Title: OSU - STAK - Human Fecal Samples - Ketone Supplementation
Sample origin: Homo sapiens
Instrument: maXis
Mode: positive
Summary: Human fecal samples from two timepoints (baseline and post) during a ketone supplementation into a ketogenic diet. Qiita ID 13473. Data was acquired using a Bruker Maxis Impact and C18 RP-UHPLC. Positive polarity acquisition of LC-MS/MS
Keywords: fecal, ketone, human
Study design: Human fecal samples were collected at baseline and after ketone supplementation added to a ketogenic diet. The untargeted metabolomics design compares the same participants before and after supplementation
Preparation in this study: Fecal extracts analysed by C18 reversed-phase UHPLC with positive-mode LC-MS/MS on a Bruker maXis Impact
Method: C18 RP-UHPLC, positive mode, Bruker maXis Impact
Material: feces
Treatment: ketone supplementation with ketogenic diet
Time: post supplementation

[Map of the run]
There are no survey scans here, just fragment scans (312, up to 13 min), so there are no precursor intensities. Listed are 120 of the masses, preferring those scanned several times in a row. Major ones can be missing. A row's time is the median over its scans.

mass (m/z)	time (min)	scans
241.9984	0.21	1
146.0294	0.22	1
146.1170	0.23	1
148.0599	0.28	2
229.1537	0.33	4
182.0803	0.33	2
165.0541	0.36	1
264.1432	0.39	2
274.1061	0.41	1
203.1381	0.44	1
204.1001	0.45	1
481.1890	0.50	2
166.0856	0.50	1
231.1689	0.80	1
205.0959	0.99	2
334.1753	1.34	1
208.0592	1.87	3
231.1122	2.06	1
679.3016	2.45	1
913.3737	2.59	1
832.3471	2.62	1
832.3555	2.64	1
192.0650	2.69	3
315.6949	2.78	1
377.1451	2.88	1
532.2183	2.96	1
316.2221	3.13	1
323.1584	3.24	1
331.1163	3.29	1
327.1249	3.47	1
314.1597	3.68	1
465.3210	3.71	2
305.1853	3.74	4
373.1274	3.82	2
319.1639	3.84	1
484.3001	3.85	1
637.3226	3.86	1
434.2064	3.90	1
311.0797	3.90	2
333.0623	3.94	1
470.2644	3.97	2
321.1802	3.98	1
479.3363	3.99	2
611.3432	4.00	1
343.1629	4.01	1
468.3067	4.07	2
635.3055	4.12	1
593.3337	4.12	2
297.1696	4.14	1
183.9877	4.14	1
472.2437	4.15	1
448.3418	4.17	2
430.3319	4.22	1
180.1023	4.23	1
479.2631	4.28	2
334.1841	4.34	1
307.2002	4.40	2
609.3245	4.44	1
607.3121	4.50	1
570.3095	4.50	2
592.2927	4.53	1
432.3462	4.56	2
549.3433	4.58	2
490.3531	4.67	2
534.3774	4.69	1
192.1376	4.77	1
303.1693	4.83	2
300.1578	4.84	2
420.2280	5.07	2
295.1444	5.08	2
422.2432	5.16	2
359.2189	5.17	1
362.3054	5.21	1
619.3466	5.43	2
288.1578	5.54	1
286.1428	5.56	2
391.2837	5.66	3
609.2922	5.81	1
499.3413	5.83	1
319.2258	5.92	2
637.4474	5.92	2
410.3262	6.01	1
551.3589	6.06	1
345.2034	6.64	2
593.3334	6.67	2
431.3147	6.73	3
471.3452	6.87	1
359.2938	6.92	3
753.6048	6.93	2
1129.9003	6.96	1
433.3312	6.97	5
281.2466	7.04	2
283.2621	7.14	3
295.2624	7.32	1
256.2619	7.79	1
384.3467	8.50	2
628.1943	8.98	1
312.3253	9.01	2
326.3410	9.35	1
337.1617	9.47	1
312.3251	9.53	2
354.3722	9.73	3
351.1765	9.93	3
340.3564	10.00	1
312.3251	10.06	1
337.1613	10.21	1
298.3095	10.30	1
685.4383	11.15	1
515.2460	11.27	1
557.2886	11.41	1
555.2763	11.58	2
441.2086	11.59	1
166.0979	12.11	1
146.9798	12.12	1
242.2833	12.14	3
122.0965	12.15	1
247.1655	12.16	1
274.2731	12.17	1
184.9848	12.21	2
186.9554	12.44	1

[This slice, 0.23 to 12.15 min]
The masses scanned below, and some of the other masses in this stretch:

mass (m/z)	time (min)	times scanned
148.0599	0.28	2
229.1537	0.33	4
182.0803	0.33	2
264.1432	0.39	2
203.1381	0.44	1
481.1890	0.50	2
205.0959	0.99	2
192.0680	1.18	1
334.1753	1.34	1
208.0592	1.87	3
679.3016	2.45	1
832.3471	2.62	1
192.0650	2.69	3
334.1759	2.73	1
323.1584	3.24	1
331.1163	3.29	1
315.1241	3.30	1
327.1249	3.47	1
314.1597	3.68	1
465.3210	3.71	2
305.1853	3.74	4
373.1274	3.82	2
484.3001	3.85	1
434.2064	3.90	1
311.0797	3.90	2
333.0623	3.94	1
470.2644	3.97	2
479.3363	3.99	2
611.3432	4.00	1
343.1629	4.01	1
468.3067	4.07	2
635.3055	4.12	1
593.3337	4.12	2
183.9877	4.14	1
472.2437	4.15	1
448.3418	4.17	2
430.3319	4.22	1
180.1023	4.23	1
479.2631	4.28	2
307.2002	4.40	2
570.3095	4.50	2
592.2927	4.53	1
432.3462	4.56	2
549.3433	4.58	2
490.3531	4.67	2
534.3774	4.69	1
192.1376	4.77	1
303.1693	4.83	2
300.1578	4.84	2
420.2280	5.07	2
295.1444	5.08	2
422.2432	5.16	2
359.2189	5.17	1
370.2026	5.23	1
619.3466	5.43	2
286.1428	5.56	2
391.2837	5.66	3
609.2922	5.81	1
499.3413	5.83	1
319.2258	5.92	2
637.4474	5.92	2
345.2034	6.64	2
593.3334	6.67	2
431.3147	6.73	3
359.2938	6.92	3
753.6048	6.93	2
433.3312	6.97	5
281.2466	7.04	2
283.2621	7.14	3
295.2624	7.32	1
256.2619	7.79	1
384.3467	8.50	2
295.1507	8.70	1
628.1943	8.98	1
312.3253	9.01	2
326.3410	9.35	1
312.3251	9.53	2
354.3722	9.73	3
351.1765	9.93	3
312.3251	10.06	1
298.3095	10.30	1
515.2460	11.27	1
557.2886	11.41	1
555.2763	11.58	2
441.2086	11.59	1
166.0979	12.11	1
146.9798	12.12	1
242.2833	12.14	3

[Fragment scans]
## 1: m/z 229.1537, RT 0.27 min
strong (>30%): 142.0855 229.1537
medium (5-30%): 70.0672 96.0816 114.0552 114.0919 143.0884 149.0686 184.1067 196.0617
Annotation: [M]+ of C11H21N2O3; best candidate, uncertain: Tmap, CC(C(=O)N1CCCC1C(=O)[O-])[N+](C)(C)C. This scan alone may not settle the call. Estimated probability 0.63.
Peak formulas, by exact mass: 114.0552 C5H8NO2+ | 114.0919 C6H12NO+ | 142.0855 C7H12NO2+ (C4H9NO lost) | 229.1537 C11H21N2O3+ (precursor)
Ranked candidates for C11H20N2O3 [M]+: Tmap, CC(C(=O)N1CCCC1C(=O)[O-])[N+](C)(C)C: 0.63 | other: 0.37

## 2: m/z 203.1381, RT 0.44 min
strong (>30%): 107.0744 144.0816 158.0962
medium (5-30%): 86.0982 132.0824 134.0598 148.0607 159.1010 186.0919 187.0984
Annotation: The ion is C9H19N2O3+. This scan alone may not settle the call. Much of the strong signal is not assigned to this ion.

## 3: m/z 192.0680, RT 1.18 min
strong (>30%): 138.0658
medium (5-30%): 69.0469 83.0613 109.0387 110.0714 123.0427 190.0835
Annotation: No annotation.

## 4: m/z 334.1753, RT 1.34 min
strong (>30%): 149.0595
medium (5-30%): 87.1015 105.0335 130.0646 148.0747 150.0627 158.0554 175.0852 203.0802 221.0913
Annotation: Formula candidates: C17H24N3O4+, score 0.75. If right, neutral C17H23N3O4, [M+H]+. Under C17H24N3O4+: fragment formulas: 221.0913 C11H13N2O3+, 203.0802 C11H11N2O2+, 175.0852 C10H11N2O+, 158.0554 C5H8N3O3+, 149.0595 C9H9O2+, 148.0747 C9H10NO+, 130.0646 C9H8N+, 105.0335 C7H5O+.

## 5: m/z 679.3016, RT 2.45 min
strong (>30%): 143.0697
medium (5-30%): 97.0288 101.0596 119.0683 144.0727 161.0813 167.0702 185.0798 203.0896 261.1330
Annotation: By mass alone: 167.0702 C9H11O3+, 143.0697 C7H11O3+, 101.0596 C5H9O2+, 97.0288 C5H5O2+.

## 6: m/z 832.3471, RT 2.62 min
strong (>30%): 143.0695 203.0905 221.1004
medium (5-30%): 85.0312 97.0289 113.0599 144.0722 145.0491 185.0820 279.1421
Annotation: By mass alone: 113.0599 C6H9O2+, 97.0289 C5H5O2+.

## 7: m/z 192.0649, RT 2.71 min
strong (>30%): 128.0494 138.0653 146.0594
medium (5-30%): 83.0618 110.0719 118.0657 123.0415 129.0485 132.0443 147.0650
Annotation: Likely (2-oxo-2,3-dihydro-1H-indol-3-yl)acetic acid, O=C(O)CC1C(O)=Nc2ccccc21 (C10H9NO3, [M+H]+). Estimated probability 0.74. Class: Indoles and derivatives.
Peak formulas, by exact mass: 118.0657 C8H8N+ (C2H2O3 lost) | 128.0494 C9H6N+ (CH2O2 + H2O lost) | 132.0443 C8H6NO+ from *C1C(O)=Nc2ccccc21 | 146.0594 C9H8NO+ (CH2O2 lost)
Ranked candidates for C10H9NO3 [M+H]+: (2-oxo-2,3-dihydro-1H-indol-3-yl)acetic acid, O=C(O)CC1C(O)=Nc2ccccc21: 0.74 | 3-hydroxy-3,4-dihydro-1H-1-benzazepine-2,5-dione, O=C1CC(O)C(=O)Nc2ccccc21: 0.05 | other: 0.21

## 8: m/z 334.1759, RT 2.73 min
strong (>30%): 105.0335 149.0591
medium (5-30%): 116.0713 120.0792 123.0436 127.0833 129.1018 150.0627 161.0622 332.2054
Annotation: By mass alone: 129.1018 C6H13N2O+, 123.0436 C7H7O2+.

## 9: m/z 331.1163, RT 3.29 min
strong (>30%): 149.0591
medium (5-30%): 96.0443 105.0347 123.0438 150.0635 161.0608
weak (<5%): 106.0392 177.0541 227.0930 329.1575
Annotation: Likely formula C18H18O6 ([M+H]+, ion C18H19O6+). This scan alone may not settle the call. Estimated probability 0.75.
Peak formulas, by exact mass: 123.0438 C7H7O2+ | 149.0591 C9H9O2+ | 177.0541 C10H9O3+

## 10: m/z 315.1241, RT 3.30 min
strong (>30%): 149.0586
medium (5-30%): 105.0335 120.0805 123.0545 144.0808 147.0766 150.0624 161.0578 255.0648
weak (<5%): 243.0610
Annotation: By mass alone: 144.0808 C10H10N+, 120.0805 C8H10N+.

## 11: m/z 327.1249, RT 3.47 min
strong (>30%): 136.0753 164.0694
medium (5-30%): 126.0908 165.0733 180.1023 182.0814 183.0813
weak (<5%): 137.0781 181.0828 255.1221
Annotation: Best ion formula, uncertain: C19H20ClN2O+. This scan alone may not settle the call. Much of the strong signal is not assigned to this ion.

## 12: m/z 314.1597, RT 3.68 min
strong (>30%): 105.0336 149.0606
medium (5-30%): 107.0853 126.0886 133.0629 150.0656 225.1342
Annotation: Best ion formula, uncertain: C15H24NO6+. This scan alone may not settle the call.

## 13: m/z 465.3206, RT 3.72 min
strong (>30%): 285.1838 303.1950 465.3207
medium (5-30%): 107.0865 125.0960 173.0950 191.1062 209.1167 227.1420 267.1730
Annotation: Likely formula C27H44O6 ([M+H]+, ion C27H45O6+). Estimated probability 0.80. Class: Steroids and steroid derivatives.
Peak formulas, by exact mass: 125.0960 C8H13O+ | 173.0950 C12H13O+ | 191.1062 C12H15O2+ | 209.1167 C12H17O3+ | 227.1420 C16H19O+ | 303.1950 C19H27O3+ | 465.3207 C27H45O6+ (precursor)
Ranked candidates for C27H44O6 [M+H]+: CC(C)(O)CCC(O)C(C)(O)C1CCC2C3=CC(=O)C4CC(O)C(O)CC4(C)C3CCC21C: 0.14 | Ecdysone, CC(C(O)CCC(C)(C)O)C1CCC2(O)C3=CC(=O)C4CC(O)C(O)CC4(C)C3CCC12C: 0.05 | 2-Deoxy-20-hydroxyecdysone, CC(C)(O)CCC(O)C(C)(O)C1CCC2(O)C3=CC(=O)C4CC(O)CCC4(C)C3CCC12C: 0.03 | other: 0.78

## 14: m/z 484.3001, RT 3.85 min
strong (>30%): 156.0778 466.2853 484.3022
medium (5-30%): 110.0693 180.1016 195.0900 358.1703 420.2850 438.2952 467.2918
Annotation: Mass differences fit CH2O2 to 438.2952, CH2O2 + H2O to 420.2850.

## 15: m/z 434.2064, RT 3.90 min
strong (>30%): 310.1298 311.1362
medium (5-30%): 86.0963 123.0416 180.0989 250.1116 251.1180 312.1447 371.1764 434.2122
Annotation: Best ion formula, uncertain: C25H28N3O4+. This ion alone may not settle the call. Estimated probability 0.82.
Peak formulas, by exact mass: 86.0963 C5H12N+ | 251.1180 C16H15N2O+ | 310.1298 C18H18N2O3+• | 312.1447 C18H20N2O3+•

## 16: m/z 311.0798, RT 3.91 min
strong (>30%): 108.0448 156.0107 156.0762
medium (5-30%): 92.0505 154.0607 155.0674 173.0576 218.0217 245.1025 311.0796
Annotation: Likely Sulfadimethoxine, COc1cc(NS(=O)(=O)c2ccc(N)cc2)nc(OC)n1 (C12H14N4O4S, [M+H]+). Estimated probability 0.79. Class: Benzene and substituted derivatives.
Peak formulas, by exact mass: 108.0448 C6H6NO+ | 154.0607 C6H8N3O2+ from *Nc1cc(OC)nc(OC)n1 | 156.0107 C6H6NO2S+ from *S(=O)(=O)c1ccc(N)cc1 | 156.0762 C6H10N3O2+ from *Nc1cc(OC)nc(OC)n1 | 218.0217 C6H8N3O4S+ from *S(=O)(=O)Nc1cc(OC)nc(OC)n1 | 245.1025 C12H13N4O2+ (H2O2S lost) | 311.0796 C12H15N4O4S+ (precursor)
Ranked candidates for C12H14N4O4S [M+H]+: Sulfadimethoxine, COc1cc(NS(=O)(=O)c2ccc(N)cc2)nc(OC)n1: 0.79 | sulphamoprine, COc1cc(OC)nc(NS(=O)(=O)c2ccc(N)cc2)n1: 0.09 | Sulfadoxine, COc1ncnc(NS(=O)(=O)c2ccc(N)cc2)c1OC: 0.05 | other: 0.07

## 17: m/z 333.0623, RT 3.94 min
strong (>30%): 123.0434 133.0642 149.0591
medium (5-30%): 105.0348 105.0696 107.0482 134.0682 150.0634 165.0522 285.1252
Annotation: Elutes with scan 16, and together they fit one molecule, C12H14N4O4S, as [M+H]+ there and [M+Na]+ here. Likely Sulfadimethoxine, COc1cc(NS(=O)(=O)c2ccc(N)cc2)nc(OC)n1 (C12H14N4O4S, [M+Na]+). Estimated probability 0.72. Class: Benzene and substituted derivatives. This ion alone may not settle the call.
Peak formulas, by exact mass: 105.0696 C8H9+ | 107.0482 C7H7O+ | 123.0434 C7H7O2+ | 133.0642 C9H9O+ | 149.0591 C9H9O2+ | 165.0522 C7H10NaO3+

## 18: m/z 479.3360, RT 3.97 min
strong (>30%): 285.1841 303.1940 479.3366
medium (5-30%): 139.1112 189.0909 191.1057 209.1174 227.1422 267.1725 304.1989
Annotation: Best ion formula, uncertain: C28H47O6+. Estimated probability 0.53.
Peak formulas, by exact mass: 139.1112 C9H15O+ | 189.0909 C12H13O2+ | 191.1057 C12H15O2+ | 209.1174 C12H17O3+ | 227.1422 C16H19O+ | 303.1940 C19H27O3+ | 479.3366 C28H47O6+ (precursor)
Ranked candidates for C28H46O6 [M+H]+: CC(C)(O)CCCC(O)C(C)(O)C1CCC2C3=CC(=O)C4CC(O)C(O)CC4(C)C3CCC21C (in silico): 0.13 | other: 0.87

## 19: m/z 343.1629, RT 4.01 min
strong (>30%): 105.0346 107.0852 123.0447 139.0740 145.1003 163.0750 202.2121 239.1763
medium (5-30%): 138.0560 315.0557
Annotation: Likely formula C17H24N2O4 ([M+Na]+, ion C17H24N2NaO4+). This ion alone may not settle the call. Estimated probability 0.75.
Peak formulas, by exact mass: 107.0852 C8H11+ | 123.0447 C7H7O2+ | 145.1003 C11H13+ | 163.0750 C10H11O2+

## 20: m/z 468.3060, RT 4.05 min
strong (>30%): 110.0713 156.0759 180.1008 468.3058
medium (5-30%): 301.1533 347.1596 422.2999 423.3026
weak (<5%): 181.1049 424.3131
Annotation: Best ion formula, uncertain: C24H42N3O6+. Estimated probability 0.77.
Peak formulas, by exact mass: 110.0713 C5H8N3+ | 156.0759 C6H10N3O2+ | 180.1008 C10H14NO2+ | 422.2999 C23H40N3O4+ (CH2O2 lost) | 468.3058 C24H42N3O6+ (precursor)

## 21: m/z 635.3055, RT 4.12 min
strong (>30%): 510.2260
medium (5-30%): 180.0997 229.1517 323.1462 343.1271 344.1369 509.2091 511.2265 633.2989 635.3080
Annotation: Likely formula C34H42N4O8 ([M+H]+, ion C34H43N4O8+). Estimated probability 0.90. Class: Tetrapyrroles and derivatives. This scan alone may not settle the call.
Peak formulas, by exact mass: 343.1271 C18H19N2O5+ | 344.1369 C21H18N3O2+ | 510.2260 C32H32NO5+ | 635.3080 C34H43N4O8+ (precursor)

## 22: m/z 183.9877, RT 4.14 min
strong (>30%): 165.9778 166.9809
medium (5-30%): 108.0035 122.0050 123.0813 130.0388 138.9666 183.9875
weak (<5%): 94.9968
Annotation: [M+H]+ of C7H5NOS2; best candidate, uncertain: 2-hydroxysulfanyl-1,3-benzothiazole, OSc1nc2ccccc2s1. Estimated probability 0.59.
Peak formulas, by exact mass: 108.0035 C6H4S+• | 122.0050 C6H4NS+ (CH2OS lost) | 165.9778 C7H4NS2+ (H2O lost) | 183.9875 C7H6NOS2+ (precursor)
Ranked candidates for C7H5NOS2 [M+H]+: 2-hydroxysulfanyl-1,3-benzothiazole, OSc1nc2ccccc2s1: 0.59 | other: 0.41

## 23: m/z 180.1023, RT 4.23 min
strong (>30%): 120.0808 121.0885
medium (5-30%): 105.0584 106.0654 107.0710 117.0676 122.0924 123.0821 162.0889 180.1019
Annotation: Likely formula C10H13NO2 ([M+H]+, ion C10H14NO2+). Estimated probability 0.80. Class: Pyridines and derivatives.
Peak formulas, by exact mass: 106.0654 C7H8N+ (C3H6O2 lost) | 120.0808 C8H10N+ (C2H4O2 lost) | 121.0885 C8H11N+• | 180.1019 C10H14NO2+ (precursor)

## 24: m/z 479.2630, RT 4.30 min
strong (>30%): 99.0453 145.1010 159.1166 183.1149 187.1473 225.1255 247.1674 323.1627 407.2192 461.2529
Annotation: The ion is C26H39O8+. This scan alone may not settle the call.

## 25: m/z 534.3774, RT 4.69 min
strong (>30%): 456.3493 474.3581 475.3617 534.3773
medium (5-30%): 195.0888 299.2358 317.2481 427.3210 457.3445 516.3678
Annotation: Likely formula C31H51NO6 ([M+H]+, ion C31H52NO6+). Estimated probability 0.71.
Peak formulas, by exact mass: 195.0888 C10H13NO3+• | 299.2358 C21H31O+ | 317.2481 C21H33O2+ | 427.3210 C28H43O3+ | 474.3581 C29H48NO4+ (C2H4O2 lost) | 516.3678 C31H50NO5+ (H2O lost) | 534.3773 C31H52NO6+ (precursor)

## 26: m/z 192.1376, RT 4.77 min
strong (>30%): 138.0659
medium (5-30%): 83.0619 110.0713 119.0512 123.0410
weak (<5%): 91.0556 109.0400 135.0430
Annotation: Best ion formula, uncertain: C12H18NO+. Much of the strong signal is not assigned to this ion.

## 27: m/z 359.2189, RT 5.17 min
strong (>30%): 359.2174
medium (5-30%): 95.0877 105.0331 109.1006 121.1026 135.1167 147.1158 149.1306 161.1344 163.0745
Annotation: Best ion formula, uncertain: C20H32NaO4+. This scan alone may not settle the call. Estimated probability 0.89.
Peak formulas, by exact mass: 105.0331 C7H5O+ | 109.1006 C8H13+ | 135.1167 C10H15+ | 147.1158 C11H15+ | 163.0745 C10H11O2+ | 359.2174 C20H32NaO4+ (precursor)

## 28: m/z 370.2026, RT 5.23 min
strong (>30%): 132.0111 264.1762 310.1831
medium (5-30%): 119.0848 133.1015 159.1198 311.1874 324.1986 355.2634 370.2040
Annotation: Best ion formula, uncertain: C19H32NO4S+. Estimated probability 0.61.
Peak formulas, by exact mass: 119.0848 C9H11+ | 132.0111 C4H6NO2S+ | 133.1015 C10H13+ | 159.1198 C9H19S+ | 264.1762 C16H26NS+ | 310.1831 C17H28NO2S+ (C2H4O2 lost) | 324.1986 C18H30NO2S+ (CH2O2 lost) | 370.2040 C19H32NO4S+ (precursor)

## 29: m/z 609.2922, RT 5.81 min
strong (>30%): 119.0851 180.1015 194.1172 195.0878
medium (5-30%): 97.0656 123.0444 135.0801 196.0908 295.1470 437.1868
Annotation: By mass alone: 135.0801 C9H11O+, 123.0444 C7H7O2+, 119.0851 C9H11+.

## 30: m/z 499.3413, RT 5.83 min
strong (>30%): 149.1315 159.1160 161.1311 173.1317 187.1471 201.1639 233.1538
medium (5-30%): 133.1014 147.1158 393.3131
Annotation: Likely formula C31H46O5 ([M+H]+, ion C31H47O5+). Estimated probability 0.85.
Peak formulas, by exact mass: 133.1014 C10H13+ | 147.1158 C11H15+ | 149.1315 C11H17+ | 159.1160 C12H15+ | 161.1311 C12H17+ | 173.1317 C13H17+ | 187.1471 C14H19+ | 201.1639 C15H21+ | 233.1538 C15H21O2+ | 393.3131 C28H41O+

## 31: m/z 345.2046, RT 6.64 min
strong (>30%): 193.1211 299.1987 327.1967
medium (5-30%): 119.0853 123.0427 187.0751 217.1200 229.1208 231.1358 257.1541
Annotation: [M+H]+ of C21H28O4; best candidate, uncertain: 11-Nor-9-carboxy-.DELTA.9-THC, CCCCCc1cc(O)c2c(c1)OC(C)(C)C1CCC(C(=O)O)=CC21. Estimated probability 0.61.
Peak formulas, by exact mass: 119.0853 C9H11+ | 123.0427 C7H7O2+ | 187.0751 C12H11O2+ | 193.1211 C12H17O2+ | 229.1208 C15H17O2+ | 257.1541 C17H21O2+ (C4H8O2 lost) | 299.1987 C20H27O2+ (CH2O2 lost)
Ranked candidates for C21H28O4 [M+H]+: 11-Nor-9-carboxy-.DELTA.9-THC, CCCCCc1cc(O)c2c(c1)OC(C)(C)C1CCC(C(=O)O)=CC21: 0.61 | C=C(C)C1CCC(C(=O)O)=CC1c1c(O)cc(CCCCC)cc1O: 0.14 | other: 0.25

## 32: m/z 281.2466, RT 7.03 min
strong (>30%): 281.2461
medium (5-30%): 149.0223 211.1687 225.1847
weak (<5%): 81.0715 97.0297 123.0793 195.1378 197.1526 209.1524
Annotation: Likely formula C18H32O2 ([M+H]+, ion C18H33O2+). Estimated probability 0.76.
Peak formulas, by exact mass: 123.0793 C8H11O+ | 195.1378 C12H19O2+ (C6H14 lost) | 197.1526 C12H21O2+ (C6H12 lost) | 209.1524 C13H21O2+ (C5H12 lost) | 211.1687 C13H23O2+ (C5H10 lost) | 225.1847 C14H25O2+ (C4H8 lost) | 281.2461 C18H33O2+ (precursor)

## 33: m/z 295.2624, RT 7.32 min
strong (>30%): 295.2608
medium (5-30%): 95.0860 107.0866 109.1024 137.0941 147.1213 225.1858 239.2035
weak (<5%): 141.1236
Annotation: Best ion formula, uncertain: C19H35O2+. This scan alone may not settle the call.

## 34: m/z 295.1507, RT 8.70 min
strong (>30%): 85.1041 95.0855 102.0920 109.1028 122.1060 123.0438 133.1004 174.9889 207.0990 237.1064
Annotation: Best ion formula, uncertain: C14H24NaO5+. This spectrum alone may not be enough to confirm it.

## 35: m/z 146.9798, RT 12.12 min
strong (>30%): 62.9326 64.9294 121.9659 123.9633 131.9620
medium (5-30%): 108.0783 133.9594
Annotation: Likely inorganic or metal-containing ion. Estimated probability 0.80.

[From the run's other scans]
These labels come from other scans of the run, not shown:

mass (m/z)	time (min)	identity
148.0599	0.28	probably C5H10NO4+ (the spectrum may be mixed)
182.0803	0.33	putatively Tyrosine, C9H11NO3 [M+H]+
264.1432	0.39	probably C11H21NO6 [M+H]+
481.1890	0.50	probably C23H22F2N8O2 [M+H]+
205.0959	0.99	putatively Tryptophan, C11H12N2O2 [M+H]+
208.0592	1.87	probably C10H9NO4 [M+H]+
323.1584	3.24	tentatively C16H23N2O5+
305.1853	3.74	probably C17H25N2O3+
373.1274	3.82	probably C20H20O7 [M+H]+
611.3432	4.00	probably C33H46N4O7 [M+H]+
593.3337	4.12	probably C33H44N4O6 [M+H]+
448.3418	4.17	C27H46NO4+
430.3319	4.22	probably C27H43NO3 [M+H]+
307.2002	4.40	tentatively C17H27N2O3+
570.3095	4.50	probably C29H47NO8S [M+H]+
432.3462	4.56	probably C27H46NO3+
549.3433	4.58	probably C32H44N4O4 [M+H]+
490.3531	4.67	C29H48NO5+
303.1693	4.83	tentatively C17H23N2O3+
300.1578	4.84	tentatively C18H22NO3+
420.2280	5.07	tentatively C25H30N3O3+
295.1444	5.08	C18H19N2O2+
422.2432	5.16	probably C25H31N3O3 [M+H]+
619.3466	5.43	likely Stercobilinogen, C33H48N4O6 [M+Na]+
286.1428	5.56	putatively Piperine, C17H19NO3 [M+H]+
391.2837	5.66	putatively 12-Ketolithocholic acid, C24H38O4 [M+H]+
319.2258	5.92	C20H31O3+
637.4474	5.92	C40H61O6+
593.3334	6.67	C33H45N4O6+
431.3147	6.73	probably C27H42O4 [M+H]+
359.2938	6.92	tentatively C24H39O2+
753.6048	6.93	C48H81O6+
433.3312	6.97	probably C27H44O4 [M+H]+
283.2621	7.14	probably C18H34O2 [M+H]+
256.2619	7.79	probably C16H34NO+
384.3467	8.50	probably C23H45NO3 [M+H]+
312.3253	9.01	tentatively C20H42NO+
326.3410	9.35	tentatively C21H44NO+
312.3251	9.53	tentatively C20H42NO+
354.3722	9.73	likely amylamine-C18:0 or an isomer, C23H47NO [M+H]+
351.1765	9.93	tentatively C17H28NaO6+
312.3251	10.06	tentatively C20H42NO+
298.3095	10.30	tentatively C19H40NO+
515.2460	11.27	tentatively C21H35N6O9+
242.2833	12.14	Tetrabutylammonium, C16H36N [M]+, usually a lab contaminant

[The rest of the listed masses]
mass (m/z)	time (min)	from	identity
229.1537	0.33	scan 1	tentatively Tmap, C11H21N2O3 [M]+
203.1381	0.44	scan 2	probably C9H19N2O3+ (the spectrum may be mixed)
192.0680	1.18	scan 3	unassigned
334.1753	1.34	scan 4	unassigned
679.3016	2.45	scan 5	unassigned
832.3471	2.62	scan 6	unassigned
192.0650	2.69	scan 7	likely (2-oxo-2,3-dihydro-1H-indol-3-yl)acetic acid, C10H9NO3 [M+H]+
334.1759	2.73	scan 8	unassigned
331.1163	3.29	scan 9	probably C18H18O6 [M+H]+
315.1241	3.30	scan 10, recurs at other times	unassigned (perhaps background, or a peak's tail)
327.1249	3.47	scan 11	tentatively C19H20ClN2O+ (the spectrum may be mixed)
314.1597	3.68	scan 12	tentatively C15H24NO6+
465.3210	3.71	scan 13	probably C27H44O6 [M+H]+
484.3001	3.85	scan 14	unassigned
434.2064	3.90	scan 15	tentatively C25H28N3O4+
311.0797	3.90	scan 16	likely Sulfadimethoxine, C12H14N4O4S [M+H]+, often an added standard
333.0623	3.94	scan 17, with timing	probably [M+Na]+ of the molecule that gives 311.0797 (likely Sulfadimethoxine), often an added standard
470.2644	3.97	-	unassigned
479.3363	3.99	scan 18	tentatively C28H47O6+
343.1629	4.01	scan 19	probably C17H24N2O4 [M+Na]+
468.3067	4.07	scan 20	tentatively C24H42N3O6+
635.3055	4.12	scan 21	probably C34H42N4O8 [M+H]+
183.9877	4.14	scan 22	tentatively 2-hydroxysulfanyl-1,3-benzothiazole, C7H5NOS2 [M+H]+, usually a lab contaminant
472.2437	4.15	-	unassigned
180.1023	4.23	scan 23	probably C10H13NO2 [M+H]+
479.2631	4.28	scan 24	probably C26H39O8+
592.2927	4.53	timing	probably [M+Na]+ of the molecule that gives 570.3095 (C29H47NO8S)
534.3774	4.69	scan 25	probably C31H51NO6 [M+H]+
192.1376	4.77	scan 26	tentatively C12H18NO+ (the spectrum may be mixed)
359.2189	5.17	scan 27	tentatively C20H32NaO4+
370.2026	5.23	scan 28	tentatively C19H32NO4S+
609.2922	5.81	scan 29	unassigned
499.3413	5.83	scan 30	probably C31H46O5 [M+H]+
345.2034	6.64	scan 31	tentatively 11-Nor-9-carboxy-.DELTA.9-THC, C21H28O4 [M+H]+
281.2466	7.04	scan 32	probably C18H32O2 [M+H]+
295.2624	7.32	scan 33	tentatively C19H35O2+
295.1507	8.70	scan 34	tentatively C14H24NaO5+
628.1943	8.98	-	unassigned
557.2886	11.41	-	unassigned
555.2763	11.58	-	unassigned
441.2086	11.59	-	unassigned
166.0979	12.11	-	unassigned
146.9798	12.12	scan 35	probably an inorganic or metal-containing ion

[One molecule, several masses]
- At 3.90 min, 2 masses probably come from one molecule, likely Sulfadimethoxine (C12H14N4O4S), often an added standard: 311.0797 [M+H]+ and 333.0623 [M+Na]+.
- At 4.50 min, 2 masses probably come from one molecule, C29H47NO8S: 570.3095 [M+H]+ and 592.2927 [M+Na]+.